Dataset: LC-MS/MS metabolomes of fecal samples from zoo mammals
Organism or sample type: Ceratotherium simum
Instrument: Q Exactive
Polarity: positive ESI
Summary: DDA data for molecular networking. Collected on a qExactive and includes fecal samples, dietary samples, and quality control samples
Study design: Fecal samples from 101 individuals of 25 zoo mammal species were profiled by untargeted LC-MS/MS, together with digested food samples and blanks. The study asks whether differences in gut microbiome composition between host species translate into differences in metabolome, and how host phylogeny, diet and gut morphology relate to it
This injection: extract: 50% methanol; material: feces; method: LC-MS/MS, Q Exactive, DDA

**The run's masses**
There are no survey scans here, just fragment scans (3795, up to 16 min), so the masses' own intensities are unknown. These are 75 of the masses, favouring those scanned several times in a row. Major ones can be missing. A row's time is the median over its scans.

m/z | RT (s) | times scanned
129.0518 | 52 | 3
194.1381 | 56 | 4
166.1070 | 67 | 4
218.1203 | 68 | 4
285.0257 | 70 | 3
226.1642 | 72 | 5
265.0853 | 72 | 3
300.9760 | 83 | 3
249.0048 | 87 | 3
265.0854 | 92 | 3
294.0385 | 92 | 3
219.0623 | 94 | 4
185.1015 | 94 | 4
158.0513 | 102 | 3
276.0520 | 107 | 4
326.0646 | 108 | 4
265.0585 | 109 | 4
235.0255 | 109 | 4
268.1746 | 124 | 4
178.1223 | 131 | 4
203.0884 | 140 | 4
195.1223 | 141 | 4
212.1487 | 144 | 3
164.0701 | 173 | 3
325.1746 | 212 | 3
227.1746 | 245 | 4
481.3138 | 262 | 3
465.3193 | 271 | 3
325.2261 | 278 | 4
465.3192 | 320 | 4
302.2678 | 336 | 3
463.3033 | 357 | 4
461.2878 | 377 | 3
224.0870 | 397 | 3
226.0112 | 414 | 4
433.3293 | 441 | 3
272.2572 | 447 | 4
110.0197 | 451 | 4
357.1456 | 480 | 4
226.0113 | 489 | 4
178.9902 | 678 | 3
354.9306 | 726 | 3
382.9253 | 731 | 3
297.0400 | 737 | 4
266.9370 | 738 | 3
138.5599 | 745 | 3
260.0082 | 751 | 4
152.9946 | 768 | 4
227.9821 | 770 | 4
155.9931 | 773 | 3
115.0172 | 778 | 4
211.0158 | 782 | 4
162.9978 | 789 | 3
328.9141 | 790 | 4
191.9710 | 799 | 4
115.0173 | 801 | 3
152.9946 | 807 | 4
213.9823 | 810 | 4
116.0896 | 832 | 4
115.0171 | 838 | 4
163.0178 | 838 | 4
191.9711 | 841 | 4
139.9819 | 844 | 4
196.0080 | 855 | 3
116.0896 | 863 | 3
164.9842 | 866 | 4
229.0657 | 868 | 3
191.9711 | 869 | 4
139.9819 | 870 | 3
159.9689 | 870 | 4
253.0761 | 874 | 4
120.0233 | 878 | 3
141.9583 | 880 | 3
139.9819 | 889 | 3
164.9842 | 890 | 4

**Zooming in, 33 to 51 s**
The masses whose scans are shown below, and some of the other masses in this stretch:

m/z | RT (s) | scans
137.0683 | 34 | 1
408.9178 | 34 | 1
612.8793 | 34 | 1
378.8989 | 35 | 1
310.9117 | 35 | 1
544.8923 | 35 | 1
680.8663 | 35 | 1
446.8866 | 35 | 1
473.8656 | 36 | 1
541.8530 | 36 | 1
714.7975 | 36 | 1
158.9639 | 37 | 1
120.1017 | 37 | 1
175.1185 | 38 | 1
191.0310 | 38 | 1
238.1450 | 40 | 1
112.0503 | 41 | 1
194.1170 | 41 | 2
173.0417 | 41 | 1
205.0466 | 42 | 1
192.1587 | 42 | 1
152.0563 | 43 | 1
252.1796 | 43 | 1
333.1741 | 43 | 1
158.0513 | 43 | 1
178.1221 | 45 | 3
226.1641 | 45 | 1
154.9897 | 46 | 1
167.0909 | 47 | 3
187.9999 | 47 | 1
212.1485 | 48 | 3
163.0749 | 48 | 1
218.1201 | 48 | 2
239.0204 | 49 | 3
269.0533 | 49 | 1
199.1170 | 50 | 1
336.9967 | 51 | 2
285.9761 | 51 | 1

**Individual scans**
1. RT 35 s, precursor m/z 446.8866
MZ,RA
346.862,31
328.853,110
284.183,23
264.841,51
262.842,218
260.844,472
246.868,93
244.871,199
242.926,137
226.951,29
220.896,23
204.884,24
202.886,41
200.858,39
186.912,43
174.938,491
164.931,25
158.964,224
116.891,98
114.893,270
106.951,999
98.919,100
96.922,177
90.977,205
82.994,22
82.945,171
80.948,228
Likely inorganic or metal-containing ion. Estimated probability 0.80.

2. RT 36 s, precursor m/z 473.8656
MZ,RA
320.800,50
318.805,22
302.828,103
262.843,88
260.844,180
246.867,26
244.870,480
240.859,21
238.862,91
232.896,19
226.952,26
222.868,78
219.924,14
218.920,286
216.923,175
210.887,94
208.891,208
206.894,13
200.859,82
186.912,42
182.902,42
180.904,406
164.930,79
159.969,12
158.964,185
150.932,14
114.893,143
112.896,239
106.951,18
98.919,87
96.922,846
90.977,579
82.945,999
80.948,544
Likely inorganic or metal-containing ion. Estimated probability 0.80.

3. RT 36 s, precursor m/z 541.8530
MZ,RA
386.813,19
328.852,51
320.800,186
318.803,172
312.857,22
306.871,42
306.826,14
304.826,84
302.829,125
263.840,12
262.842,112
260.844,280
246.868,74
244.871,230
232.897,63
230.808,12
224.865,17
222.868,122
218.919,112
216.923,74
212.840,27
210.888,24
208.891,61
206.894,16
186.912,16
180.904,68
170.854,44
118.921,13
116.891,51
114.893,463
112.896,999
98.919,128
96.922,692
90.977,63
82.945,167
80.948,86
Likely inorganic or metal-containing ion. Estimated probability 0.80.

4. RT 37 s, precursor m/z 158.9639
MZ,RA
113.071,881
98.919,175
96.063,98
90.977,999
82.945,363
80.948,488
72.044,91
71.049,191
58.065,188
Not annotated.

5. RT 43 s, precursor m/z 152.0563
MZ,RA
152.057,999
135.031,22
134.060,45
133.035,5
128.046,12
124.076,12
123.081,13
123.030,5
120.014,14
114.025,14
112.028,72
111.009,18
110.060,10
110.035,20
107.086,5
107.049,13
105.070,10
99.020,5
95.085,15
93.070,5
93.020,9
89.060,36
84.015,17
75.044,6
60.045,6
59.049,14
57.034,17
Ion formula probably C5H6N5O+.

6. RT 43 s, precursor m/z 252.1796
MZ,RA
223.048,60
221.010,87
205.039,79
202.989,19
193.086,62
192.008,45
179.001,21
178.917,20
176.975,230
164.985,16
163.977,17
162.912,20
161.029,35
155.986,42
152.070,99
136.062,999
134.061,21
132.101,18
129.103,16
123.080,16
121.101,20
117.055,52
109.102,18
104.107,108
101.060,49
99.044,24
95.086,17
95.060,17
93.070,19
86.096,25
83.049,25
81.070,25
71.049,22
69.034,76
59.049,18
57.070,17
By mass alone: 104.107 C5H14NO+.

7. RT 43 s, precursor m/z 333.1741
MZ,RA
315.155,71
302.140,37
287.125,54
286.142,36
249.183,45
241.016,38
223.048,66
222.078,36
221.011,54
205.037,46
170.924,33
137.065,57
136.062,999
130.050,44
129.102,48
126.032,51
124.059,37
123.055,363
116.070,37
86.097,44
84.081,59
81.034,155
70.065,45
Ion formula probably C13H25N4O6+. A better scan would help confirm this.

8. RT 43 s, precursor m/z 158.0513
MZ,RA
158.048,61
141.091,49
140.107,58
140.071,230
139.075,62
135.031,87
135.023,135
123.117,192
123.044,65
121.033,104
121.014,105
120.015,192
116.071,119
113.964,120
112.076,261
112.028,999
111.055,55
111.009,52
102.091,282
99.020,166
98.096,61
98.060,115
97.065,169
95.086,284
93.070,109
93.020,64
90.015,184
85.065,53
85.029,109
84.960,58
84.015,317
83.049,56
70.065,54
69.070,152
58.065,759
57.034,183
By mass alone: 112.076 C6H10NO+, 111.055 C5H7N2O+, 98.060 C5H8NO+, 97.065 C6H9O+, 95.086 C7H11+, 85.065 C5H9O+, 83.049 C5H7O+.

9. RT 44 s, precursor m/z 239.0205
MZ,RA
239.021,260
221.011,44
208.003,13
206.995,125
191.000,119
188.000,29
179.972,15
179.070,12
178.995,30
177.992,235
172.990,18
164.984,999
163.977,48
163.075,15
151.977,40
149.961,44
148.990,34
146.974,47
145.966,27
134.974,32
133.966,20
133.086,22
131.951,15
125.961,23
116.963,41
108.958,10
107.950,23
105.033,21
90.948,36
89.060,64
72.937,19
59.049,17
Reads as iron adduct ion (FeC6H15O6+). Estimated probability 0.93.

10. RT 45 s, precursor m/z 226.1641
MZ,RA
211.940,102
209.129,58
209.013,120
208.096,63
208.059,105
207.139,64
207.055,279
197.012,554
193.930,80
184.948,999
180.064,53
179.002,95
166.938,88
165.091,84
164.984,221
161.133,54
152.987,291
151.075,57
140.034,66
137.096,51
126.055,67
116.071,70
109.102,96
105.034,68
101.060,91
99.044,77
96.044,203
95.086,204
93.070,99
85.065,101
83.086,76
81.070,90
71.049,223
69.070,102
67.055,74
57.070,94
By mass alone: 109.102 C8H13+, 95.086 C7H11+, 93.070 C7H9+, 83.086 C6H11+, 81.070 C6H9+, 69.070 C5H9+, 67.055 C5H7+, 57.070 C4H9+.

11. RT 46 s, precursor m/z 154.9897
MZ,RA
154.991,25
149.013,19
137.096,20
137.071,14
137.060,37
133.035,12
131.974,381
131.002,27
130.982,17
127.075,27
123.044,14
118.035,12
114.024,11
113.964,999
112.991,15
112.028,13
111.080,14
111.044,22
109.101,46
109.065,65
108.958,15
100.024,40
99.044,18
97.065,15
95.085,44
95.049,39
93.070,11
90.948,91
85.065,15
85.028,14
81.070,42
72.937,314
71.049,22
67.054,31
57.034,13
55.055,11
Likely inorganic or metal-containing ion. Estimated probability 0.80.

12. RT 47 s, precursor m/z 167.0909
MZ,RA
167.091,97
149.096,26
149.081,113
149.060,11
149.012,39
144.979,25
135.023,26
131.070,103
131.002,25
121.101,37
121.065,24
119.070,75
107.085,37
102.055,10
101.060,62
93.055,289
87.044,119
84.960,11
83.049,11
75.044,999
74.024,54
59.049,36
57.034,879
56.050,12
[M+H]+ of C6H14O5, probably Diglycerol, OCC(O)COCC(O)CO. Estimated probability 0.75. Class: Glycerolipids.
Peaks:
57.034 C3H5O+
75.044 C3H7O2+ (C3H8O3 lost)
87.044 C4H7O2+
93.055 C3H9O3+ (C3H6O2 lost)
101.060 C5H9O2+
119.070 C5H11O3+ (CH4O2 lost)
131.070 C6H11O3+ (2 H2O lost)
149.081 C6H13O4+ (H2O lost)
167.091 C6H15O5+ (precursor)
Ranked candidates for C6H14O5 [M+H]+:
Diglycerol, OCC(O)COCC(O)CO 0.75
not listed 0.25

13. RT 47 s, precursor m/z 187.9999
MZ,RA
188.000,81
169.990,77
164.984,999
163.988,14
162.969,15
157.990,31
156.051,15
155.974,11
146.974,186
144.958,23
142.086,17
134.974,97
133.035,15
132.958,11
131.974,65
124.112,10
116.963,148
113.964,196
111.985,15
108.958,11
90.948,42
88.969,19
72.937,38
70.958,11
Likely inorganic or metal-containing ion. Estimated probability 0.80.

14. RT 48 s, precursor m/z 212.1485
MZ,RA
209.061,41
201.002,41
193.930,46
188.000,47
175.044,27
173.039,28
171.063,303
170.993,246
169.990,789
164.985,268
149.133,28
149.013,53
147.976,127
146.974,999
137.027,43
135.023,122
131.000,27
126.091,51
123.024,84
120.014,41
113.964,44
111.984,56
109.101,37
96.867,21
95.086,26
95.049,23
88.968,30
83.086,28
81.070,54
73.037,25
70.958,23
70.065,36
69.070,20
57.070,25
Ion formula probably C8H22NO5+. Another ion of the same compound would help confirm this. Some main peaks are unassigned, so the spectrum may be mixed.

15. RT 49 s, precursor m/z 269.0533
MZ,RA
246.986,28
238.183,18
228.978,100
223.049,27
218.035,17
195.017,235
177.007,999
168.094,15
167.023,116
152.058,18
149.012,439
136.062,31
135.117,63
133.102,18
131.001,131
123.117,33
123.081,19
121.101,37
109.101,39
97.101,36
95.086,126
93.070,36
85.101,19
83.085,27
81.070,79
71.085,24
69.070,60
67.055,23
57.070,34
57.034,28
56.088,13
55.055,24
Likely metal adduct ion. Estimated probability 0.77.

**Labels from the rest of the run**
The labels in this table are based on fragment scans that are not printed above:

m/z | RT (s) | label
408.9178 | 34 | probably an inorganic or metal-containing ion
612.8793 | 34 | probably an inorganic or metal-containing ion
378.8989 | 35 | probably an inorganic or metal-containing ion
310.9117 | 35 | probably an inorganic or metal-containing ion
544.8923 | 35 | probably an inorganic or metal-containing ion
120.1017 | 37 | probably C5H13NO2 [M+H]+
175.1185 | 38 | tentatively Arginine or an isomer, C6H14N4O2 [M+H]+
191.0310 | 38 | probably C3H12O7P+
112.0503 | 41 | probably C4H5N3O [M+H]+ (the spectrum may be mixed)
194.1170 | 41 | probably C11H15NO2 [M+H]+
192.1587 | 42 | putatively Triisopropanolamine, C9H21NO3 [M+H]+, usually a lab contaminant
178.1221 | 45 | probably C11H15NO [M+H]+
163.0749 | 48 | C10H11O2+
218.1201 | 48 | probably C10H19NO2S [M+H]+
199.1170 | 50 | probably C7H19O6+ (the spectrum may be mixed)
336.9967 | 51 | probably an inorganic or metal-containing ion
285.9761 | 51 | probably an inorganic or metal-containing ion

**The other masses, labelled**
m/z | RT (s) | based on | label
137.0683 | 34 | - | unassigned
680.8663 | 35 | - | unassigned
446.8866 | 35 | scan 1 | probably an inorganic or metal-containing ion
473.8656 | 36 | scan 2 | probably an inorganic or metal-containing ion
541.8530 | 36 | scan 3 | probably an inorganic or metal-containing ion
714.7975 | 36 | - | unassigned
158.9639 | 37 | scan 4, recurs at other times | unassigned (perhaps background, or a peak's tail)
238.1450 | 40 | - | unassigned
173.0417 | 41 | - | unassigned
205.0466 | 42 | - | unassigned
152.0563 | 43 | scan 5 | tentatively C5H6N5O+
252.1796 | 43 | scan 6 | unassigned
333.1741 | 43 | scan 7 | tentatively C13H25N4O6+
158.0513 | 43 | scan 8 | unassigned
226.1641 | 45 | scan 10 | unassigned
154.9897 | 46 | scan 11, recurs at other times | probably an inorganic or metal-containing ion (perhaps background, or a peak's tail)
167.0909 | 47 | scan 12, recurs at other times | likely Diglycerol, C6H14O5 [M+H]+ (perhaps background, or a peak's tail)
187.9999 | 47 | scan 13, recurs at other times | probably an inorganic or metal-containing ion (perhaps background, or a peak's tail)
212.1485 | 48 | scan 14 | tentatively C8H22NO5+ (the spectrum may be mixed)
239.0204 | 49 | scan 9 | probably an iron adduct ion
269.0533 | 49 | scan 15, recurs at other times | probably a metal adduct ion (perhaps background, or a peak's tail)